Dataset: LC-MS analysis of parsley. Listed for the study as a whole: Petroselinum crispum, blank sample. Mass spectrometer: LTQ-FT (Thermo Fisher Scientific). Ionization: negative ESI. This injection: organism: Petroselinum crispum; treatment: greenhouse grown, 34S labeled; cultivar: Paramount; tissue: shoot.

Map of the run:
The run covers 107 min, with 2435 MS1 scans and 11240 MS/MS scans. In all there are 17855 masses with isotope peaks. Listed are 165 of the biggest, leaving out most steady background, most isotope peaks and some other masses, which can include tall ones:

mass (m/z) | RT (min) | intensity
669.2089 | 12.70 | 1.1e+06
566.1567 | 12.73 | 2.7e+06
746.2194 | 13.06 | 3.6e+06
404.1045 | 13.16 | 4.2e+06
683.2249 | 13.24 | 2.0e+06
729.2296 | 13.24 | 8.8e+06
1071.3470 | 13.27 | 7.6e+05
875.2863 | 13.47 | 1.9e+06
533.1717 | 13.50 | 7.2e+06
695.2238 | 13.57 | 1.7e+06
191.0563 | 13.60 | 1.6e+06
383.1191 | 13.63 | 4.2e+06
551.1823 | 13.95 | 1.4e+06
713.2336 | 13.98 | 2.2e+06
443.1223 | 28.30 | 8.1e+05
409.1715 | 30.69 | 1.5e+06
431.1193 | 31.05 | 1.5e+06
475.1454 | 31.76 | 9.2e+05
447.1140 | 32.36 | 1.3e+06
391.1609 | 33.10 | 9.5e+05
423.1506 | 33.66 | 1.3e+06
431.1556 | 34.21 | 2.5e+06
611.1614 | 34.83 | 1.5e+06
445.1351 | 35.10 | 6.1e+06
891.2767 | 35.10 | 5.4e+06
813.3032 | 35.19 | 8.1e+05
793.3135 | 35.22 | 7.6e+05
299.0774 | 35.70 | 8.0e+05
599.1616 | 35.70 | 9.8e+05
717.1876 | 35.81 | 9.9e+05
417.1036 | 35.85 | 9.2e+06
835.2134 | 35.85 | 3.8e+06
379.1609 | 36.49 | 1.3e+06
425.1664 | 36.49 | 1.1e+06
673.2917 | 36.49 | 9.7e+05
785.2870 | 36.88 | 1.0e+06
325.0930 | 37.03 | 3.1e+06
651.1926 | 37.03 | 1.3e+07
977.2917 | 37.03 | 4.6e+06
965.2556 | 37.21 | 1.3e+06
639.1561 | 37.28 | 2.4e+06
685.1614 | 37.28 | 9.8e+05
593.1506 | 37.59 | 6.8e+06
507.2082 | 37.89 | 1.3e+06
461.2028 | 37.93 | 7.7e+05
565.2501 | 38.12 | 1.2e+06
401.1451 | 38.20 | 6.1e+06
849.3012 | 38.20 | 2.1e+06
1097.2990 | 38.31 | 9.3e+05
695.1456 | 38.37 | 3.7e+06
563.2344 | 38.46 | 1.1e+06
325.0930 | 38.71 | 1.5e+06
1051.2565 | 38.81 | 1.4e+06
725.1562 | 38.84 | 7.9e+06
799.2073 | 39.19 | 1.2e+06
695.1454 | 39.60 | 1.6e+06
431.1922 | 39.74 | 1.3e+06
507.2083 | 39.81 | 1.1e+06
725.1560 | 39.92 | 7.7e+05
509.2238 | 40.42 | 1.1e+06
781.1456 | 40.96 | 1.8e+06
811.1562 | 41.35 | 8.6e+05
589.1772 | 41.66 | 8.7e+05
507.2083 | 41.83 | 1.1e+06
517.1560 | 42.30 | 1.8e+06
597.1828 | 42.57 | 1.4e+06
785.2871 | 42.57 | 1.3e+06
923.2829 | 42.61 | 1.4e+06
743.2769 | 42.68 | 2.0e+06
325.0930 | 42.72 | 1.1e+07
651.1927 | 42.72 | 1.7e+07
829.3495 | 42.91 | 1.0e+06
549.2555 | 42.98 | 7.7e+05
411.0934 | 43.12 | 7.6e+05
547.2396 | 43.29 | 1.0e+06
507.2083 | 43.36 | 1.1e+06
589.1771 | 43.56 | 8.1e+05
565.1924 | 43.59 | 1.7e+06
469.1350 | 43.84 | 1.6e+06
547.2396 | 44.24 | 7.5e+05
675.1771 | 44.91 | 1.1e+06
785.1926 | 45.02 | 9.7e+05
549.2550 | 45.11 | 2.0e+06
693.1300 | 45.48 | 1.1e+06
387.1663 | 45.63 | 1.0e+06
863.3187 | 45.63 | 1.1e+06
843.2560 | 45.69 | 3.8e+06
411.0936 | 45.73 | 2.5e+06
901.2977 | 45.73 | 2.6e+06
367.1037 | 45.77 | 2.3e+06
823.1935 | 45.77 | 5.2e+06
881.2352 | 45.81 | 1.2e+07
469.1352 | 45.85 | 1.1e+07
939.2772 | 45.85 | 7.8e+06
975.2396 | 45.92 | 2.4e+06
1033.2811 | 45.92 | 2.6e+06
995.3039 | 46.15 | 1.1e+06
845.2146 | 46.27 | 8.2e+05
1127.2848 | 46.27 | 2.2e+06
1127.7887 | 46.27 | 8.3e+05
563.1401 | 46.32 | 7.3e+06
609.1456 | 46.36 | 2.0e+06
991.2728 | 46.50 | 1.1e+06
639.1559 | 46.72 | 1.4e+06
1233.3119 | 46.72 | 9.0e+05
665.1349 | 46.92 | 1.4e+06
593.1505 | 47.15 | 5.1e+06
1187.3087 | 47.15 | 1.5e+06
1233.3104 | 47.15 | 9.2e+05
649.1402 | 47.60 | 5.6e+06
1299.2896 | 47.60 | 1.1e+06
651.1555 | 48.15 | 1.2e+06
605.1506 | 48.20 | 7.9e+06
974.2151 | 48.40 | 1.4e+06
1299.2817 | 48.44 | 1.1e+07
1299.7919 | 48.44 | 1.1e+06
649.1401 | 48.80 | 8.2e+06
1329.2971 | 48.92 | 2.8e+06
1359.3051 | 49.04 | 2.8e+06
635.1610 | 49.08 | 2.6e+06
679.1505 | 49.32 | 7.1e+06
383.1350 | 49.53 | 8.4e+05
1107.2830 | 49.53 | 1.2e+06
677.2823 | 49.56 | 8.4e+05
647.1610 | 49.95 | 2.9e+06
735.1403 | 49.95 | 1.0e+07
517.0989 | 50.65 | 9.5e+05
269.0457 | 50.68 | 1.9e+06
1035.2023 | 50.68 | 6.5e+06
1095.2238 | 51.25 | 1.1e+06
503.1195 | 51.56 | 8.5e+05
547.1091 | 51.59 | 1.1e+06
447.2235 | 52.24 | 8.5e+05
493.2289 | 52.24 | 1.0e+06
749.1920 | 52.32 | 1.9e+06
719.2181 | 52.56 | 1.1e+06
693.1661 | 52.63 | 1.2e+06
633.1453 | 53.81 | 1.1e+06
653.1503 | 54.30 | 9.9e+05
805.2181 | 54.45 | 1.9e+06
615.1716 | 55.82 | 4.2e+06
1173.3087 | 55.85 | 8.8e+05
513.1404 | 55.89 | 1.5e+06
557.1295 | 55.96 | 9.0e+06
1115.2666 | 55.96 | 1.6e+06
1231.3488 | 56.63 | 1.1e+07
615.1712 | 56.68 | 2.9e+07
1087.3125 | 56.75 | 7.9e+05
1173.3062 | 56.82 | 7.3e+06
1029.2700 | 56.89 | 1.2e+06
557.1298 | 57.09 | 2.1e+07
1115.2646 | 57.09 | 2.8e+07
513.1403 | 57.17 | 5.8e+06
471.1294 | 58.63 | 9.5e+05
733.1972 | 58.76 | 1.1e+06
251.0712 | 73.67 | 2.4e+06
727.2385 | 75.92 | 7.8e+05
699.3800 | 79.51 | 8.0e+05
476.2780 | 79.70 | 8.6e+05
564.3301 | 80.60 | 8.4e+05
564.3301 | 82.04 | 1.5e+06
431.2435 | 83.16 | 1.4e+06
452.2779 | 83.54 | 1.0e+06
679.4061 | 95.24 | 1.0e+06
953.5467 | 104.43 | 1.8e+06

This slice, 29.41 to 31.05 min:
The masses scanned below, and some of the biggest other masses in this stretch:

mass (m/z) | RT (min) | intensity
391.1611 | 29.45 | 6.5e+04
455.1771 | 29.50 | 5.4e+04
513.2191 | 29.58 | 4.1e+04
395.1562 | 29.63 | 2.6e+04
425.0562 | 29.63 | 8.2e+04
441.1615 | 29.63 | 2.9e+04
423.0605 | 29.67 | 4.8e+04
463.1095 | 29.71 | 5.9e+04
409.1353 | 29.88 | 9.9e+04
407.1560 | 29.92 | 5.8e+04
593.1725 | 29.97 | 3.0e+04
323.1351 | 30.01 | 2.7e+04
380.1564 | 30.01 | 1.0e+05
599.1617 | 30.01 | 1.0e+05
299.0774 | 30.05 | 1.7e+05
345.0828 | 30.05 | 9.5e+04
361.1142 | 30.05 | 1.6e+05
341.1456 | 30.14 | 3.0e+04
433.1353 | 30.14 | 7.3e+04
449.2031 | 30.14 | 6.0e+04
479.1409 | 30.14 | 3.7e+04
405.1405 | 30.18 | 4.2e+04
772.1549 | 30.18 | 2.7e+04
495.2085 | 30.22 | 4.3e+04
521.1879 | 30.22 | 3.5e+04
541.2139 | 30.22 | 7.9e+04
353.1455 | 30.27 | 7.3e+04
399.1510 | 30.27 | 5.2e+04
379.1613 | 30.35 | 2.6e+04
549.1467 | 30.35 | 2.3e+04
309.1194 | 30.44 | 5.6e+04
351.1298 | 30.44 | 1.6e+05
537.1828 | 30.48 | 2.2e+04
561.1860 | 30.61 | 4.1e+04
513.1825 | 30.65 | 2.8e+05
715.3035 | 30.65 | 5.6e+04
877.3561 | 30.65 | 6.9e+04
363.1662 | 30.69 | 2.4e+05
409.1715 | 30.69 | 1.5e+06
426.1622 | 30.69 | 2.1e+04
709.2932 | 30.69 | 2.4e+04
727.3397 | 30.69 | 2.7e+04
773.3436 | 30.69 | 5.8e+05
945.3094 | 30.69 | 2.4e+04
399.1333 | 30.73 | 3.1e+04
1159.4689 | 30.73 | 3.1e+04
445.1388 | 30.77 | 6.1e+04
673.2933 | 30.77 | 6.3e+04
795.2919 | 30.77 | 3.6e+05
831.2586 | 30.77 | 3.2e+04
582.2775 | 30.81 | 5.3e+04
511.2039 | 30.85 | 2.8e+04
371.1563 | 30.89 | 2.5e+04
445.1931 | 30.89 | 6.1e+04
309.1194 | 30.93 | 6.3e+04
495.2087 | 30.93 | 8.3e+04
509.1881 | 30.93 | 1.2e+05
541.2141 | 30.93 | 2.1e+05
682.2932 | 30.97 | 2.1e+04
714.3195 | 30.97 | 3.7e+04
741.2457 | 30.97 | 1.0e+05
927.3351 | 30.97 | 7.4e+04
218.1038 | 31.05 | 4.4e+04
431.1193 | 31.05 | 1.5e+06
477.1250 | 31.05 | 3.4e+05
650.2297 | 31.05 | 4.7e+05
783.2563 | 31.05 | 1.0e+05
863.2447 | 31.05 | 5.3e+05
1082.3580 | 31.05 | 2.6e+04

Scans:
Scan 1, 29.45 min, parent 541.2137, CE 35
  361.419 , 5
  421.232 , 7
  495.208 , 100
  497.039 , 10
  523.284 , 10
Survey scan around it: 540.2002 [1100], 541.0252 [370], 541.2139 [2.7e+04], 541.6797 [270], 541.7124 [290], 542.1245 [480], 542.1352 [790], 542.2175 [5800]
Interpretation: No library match. Tentative formulas, best first: C23H33N4O11-, score 0.14. Mass differences fit CH2O2 to 495.208.

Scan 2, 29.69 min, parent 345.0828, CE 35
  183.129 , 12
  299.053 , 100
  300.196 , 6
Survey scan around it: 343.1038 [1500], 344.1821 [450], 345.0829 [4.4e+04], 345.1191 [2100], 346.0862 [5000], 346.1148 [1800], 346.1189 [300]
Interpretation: Tentative composition C14H17O10-. This ion alone may not settle the call. Some main peaks are unassigned, so the spectrum may be mixed.

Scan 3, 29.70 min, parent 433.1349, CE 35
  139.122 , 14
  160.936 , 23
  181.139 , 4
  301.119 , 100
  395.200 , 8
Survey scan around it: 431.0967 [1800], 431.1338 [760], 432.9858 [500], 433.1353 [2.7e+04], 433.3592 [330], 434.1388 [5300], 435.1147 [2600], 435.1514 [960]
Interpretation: Tentative composition C18H25O12-. This scan alone may not settle the call. Some main peaks are unassigned, so the spectrum may be mixed.

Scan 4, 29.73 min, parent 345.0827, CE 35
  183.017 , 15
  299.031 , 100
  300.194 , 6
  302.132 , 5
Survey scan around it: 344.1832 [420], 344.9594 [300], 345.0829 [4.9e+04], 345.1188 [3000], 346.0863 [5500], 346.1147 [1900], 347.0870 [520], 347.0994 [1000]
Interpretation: Tentative composition C14H17O10-. This ion alone may not settle the call. Some main peaks are unassigned, so the spectrum may be mixed.

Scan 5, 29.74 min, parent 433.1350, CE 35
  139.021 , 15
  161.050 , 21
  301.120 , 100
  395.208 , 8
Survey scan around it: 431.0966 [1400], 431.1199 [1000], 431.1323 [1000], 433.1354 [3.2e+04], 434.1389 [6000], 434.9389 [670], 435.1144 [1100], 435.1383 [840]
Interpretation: Tentative composition C18H25O12-. This scan alone may not settle the call. Some main peaks are unassigned, so the spectrum may be mixed.

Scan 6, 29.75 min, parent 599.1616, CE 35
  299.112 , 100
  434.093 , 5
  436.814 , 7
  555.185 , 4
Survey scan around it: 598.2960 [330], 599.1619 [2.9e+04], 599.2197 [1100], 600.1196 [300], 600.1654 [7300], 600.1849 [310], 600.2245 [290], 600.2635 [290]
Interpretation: Tentative composition C26H31O16-. This scan alone may not settle the call.
Peak formulas, by exact mass: 299.112 C14H19O7-

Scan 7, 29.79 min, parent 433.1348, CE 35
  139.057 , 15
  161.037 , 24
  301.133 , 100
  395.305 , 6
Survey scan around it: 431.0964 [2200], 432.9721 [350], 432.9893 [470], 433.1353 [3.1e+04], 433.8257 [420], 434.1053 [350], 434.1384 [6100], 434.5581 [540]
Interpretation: Tentative composition C18H25O12-. This scan alone may not settle the call. Some main peaks are unassigned, so the spectrum may be mixed.

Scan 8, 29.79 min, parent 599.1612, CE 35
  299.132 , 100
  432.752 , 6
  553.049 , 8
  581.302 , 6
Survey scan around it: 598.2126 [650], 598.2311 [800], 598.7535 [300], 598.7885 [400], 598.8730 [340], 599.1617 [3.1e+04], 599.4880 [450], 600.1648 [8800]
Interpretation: Tentative composition C26H31O16-. This scan alone may not settle the call.

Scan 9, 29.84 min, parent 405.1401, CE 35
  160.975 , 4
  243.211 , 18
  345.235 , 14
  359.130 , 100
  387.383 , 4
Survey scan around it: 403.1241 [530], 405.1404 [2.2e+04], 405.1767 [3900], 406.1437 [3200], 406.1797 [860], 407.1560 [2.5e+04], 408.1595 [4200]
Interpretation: Tentative composition C17H25O11-.

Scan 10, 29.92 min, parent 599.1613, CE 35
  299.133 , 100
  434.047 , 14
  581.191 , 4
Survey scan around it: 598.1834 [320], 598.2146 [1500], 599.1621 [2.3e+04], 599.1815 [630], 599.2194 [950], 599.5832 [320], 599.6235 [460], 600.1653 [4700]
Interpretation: Tentative composition C26H31O16-. This scan alone may not settle the call.

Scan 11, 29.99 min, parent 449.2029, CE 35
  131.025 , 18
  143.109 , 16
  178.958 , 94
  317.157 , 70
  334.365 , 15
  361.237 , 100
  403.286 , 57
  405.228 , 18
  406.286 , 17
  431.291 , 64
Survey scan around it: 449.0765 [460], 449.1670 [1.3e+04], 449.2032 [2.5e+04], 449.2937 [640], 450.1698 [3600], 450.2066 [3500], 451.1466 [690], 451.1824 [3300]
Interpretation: Tentative composition C20H33O11-. This scan alone may not settle the call. Some main peaks are unassigned, so the spectrum may be mixed.

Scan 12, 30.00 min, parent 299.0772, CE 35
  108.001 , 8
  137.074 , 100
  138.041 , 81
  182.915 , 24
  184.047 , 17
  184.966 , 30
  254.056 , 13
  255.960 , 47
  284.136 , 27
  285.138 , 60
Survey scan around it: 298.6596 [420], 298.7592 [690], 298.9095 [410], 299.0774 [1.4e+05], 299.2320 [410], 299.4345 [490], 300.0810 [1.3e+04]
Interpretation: Tentative composition C13H15O8-. This scan alone may not settle the call. Some main peaks are unassigned, so the spectrum may be mixed.

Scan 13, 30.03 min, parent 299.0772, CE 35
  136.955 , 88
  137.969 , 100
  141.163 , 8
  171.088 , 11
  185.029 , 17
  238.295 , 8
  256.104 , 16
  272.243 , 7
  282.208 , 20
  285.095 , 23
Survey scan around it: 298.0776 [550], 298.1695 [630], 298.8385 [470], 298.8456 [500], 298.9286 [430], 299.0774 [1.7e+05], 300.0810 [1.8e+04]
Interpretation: Tentative composition C13H15O8-. This scan alone may not settle the call. Some main peaks are unassigned, so the spectrum may be mixed.

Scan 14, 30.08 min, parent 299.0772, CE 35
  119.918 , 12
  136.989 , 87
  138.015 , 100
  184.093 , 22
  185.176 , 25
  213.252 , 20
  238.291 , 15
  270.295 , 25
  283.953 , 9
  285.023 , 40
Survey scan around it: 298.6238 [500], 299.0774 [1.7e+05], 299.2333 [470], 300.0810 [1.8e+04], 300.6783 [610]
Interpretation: Tentative composition C13H15O8-. This scan alone may not settle the call. Some main peaks are unassigned, so the spectrum may be mixed.

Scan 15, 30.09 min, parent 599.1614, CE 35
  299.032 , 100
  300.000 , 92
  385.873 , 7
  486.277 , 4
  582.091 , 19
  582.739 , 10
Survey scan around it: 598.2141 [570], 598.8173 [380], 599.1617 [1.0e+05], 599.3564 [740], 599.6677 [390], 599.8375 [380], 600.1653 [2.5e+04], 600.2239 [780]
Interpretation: Ion formula C26H31O16-; adduct and structure open. This scan alone may not settle the call.

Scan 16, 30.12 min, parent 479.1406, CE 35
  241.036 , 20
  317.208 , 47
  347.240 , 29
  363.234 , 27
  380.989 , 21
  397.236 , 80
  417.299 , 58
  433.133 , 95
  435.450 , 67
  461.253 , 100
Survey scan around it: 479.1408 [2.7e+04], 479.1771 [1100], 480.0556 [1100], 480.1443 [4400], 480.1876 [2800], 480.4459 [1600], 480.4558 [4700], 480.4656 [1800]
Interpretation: Tentative composition C19H27O14-. Some main peaks are unassigned, so the spectrum may be mixed.

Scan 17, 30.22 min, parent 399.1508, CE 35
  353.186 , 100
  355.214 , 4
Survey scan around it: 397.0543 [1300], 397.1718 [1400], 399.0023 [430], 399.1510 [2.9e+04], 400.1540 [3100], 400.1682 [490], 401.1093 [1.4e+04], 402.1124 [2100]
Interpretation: Ion formula C15H27O12-; adduct and structure open. This scan alone may not settle the call. Some main peaks are unassigned, so the spectrum may be mixed.

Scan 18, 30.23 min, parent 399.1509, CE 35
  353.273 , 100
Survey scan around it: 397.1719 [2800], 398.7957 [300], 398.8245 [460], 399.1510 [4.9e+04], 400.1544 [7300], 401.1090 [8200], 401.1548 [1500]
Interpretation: Ion formula C15H27O12-; adduct and structure open. This scan alone may not settle the call. Some main peaks are unassigned, so the spectrum may be mixed.

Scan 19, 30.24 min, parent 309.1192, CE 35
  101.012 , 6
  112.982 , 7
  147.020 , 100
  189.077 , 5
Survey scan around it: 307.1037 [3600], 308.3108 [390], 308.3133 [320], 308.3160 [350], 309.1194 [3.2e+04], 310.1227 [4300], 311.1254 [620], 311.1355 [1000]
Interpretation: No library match. Tentative formulas, best first: C13H17N4O5-, score 0.09.

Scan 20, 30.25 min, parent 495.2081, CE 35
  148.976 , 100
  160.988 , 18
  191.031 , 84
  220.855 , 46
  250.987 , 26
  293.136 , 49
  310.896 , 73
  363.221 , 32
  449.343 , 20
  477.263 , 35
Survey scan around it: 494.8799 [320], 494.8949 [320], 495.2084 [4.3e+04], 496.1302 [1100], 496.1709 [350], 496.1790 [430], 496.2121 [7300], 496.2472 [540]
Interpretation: Tentative composition C21H35O13-. This ion alone may not settle the call. Some main peaks are unassigned, so the spectrum may be mixed.

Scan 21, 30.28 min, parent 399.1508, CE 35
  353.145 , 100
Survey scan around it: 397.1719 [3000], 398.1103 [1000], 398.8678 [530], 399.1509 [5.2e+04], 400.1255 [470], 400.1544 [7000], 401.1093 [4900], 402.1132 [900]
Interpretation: Ion formula C15H27O12-; adduct and structure open.
Peak formulas, by exact mass: 353.145 C14H25O10- (CH2O2 lost)

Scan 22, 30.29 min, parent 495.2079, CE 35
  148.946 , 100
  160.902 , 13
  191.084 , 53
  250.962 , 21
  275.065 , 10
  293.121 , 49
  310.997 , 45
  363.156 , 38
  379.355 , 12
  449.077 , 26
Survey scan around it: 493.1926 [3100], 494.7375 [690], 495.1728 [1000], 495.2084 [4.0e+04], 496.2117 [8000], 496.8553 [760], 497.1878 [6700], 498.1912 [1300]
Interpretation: Tentative composition C21H35O13-. This ion alone may not settle the call. Some main peaks are unassigned, so the spectrum may be mixed.

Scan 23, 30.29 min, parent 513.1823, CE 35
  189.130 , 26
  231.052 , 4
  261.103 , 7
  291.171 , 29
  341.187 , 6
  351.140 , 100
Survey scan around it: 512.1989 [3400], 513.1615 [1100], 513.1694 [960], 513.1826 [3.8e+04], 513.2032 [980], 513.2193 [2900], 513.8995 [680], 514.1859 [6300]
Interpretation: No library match. Tentative formulas, best first: C28H28F3N2O2S-, score 0.58. Top candidate: [M-H]- of C28H29F3N2O2S. If C28H28F3N2O2S-: fragment formulas: 261.103 C17H13N2O-, 189.130 C10H18FO2-.

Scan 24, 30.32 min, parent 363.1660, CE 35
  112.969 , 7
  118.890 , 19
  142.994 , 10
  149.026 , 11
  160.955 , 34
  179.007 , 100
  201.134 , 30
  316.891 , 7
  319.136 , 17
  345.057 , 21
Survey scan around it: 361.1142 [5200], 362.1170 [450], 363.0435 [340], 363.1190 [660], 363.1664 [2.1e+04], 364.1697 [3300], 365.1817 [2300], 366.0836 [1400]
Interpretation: Tentative composition C16H27O9-. This ion alone may not settle the call. Some main peaks are unassigned, so the spectrum may be mixed.

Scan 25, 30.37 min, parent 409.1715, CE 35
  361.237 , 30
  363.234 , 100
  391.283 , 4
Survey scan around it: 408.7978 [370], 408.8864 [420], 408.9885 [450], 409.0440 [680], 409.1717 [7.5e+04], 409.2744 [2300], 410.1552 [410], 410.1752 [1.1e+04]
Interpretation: Appears at about the same time as scan 24, and together they fit one molecule, C16H28O9, as [M-H]- there and [M+HCOO]- here. The ion is then C17H29O11-.

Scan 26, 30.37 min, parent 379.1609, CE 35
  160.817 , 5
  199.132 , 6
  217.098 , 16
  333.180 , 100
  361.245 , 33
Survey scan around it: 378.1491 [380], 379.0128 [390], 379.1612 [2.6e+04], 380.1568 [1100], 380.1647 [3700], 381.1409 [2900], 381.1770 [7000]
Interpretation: Ion formula C16H27O10-; adduct and structure open. This scan alone may not settle the call. Some main peaks are unassigned, so the spectrum may be mixed.

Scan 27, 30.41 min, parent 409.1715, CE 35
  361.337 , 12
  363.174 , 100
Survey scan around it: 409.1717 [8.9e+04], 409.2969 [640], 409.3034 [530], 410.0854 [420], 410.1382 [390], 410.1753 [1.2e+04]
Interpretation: Appears at about the same time as scan 24, and the two masses fit one molecule, C16H28O9, as [M-H]- there and [M+HCOO]- here. So this ion is probably C17H29O11-.

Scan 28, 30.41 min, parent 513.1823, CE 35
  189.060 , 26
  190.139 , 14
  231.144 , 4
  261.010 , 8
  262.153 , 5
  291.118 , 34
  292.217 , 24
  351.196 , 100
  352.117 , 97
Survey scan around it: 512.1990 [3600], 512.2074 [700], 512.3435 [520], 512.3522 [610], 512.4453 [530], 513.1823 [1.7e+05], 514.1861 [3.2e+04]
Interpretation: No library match. Tentative formulas, best first: C28H28F3N2O2S-, score 0.54. Top candidate: [M-H]- of C28H29F3N2O2S.

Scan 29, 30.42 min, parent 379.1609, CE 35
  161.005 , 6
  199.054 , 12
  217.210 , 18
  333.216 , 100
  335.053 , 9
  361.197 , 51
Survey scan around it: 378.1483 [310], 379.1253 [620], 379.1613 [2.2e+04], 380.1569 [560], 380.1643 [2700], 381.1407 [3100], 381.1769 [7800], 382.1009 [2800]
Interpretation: Ion formula C16H27O10-; adduct and structure open. This scan alone may not settle the call. Some main peaks are unassigned, so the spectrum may be mixed.

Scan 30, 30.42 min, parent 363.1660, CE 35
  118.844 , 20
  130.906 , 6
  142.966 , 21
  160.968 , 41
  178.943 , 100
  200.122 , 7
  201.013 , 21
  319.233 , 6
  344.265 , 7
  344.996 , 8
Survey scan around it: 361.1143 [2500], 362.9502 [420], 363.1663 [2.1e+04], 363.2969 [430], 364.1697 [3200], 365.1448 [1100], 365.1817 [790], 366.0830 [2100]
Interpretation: Tentative composition C16H27O9-. This ion alone may not settle the call. Some main peaks are unassigned, so the spectrum may be mixed.

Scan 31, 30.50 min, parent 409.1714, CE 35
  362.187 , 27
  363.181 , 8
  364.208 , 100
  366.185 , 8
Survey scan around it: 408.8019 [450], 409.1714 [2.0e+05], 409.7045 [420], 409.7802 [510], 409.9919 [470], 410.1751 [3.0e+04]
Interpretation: Appears at about the same time as scan 24, and the two masses fit one molecule, C16H28O9, as [M-H]- there and [M+HCOO]- here. The ion is then C17H29O11-.

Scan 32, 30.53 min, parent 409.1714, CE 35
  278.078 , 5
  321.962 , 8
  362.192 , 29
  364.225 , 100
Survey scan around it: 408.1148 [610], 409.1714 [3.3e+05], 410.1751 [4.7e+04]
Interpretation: This mass peaks at the same time as that of scan 24, and together they fit one molecule, C16H28O9, as [M-H]- there and [M+HCOO]- here. That would make the ion C17H29O11-.

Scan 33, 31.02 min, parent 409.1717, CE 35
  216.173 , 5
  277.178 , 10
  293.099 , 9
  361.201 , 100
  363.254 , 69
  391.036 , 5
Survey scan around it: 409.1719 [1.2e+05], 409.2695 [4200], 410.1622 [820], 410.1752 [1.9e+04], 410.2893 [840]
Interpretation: This mass peaks at the same time as that of scan 24, and the two masses fit one molecule, C16H28O9, as [M-H]- there and [M+HCOO]- here. So this ion is probably C17H29O11-.

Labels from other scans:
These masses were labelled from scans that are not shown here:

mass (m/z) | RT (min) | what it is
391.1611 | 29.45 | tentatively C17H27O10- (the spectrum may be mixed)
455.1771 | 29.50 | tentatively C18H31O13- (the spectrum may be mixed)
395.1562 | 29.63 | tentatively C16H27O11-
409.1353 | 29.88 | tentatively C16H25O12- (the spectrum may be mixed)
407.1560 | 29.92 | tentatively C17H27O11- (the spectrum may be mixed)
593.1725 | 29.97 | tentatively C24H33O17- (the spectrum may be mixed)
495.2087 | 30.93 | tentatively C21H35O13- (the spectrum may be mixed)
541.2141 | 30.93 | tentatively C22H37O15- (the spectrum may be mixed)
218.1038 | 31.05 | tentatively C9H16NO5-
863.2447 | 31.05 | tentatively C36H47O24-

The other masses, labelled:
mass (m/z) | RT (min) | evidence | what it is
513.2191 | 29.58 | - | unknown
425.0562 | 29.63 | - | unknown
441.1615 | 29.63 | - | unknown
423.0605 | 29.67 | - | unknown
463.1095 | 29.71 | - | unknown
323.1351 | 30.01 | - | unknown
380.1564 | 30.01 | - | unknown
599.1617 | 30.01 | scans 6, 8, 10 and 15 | tentatively C26H31O16-
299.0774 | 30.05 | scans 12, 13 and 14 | tentatively C13H15O8- (the spectrum may be mixed)
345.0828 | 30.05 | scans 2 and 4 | tentatively C14H17O10- (the spectrum may be mixed)
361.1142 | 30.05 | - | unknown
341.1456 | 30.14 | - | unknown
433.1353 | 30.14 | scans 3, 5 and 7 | tentatively C18H25O12- (the spectrum may be mixed)
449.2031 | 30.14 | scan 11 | tentatively C20H33O11- (the spectrum may be mixed)
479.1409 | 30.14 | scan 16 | tentatively C19H27O14- (the spectrum may be mixed)
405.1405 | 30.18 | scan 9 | tentatively C17H25O11-
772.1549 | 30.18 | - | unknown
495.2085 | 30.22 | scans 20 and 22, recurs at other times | tentatively C21H35O13- (the spectrum may be mixed) (perhaps background, or a peak's tail)
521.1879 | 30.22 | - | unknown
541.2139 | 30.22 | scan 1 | unknown
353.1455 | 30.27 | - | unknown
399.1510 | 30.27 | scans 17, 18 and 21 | probably C15H27O12- (the spectrum may be mixed)
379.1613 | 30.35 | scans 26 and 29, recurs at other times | probably C16H27O10- (the spectrum may be mixed) (perhaps background, or a peak's tail)
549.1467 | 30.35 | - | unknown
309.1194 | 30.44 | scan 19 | unknown
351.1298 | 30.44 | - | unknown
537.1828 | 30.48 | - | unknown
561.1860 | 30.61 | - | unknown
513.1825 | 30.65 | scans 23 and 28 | unknown
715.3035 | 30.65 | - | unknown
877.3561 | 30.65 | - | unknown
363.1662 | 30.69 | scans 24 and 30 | tentatively C16H27O9- (the spectrum may be mixed), which with 409.1715, 426.1622 and 727.3397 fits [M-H]- of C16H28O9
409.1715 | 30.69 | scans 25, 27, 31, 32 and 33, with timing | probably [M+HCOO]- of the molecule that gives 363.1662 (tentatively C16H28O9)
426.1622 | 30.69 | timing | probably [M+NO3]- of the molecule that gives 363.1662 (tentatively C16H28O9)
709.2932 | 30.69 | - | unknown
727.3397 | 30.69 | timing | probably [2M-H]- of the molecule that gives 363.1662 (tentatively C16H28O9)
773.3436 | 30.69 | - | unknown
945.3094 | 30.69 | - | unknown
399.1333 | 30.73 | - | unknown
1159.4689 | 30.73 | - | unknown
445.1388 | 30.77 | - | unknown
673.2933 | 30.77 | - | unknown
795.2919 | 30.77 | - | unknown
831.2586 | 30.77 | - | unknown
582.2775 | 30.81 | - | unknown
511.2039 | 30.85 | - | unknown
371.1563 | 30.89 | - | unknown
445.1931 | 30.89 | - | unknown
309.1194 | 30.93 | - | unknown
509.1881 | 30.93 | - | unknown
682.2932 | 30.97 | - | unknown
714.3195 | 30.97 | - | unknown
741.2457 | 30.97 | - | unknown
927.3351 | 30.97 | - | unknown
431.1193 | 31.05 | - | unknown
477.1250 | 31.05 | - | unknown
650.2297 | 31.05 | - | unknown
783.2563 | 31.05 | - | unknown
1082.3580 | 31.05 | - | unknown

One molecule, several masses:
- At 30.69 min, 4 masses probably come from one molecule, C16H28O9: 363.1662 [M-H]-, 409.1715 [M+HCOO]-, 426.1622 [M+NO3]- and 727.3397 [2M-H]-.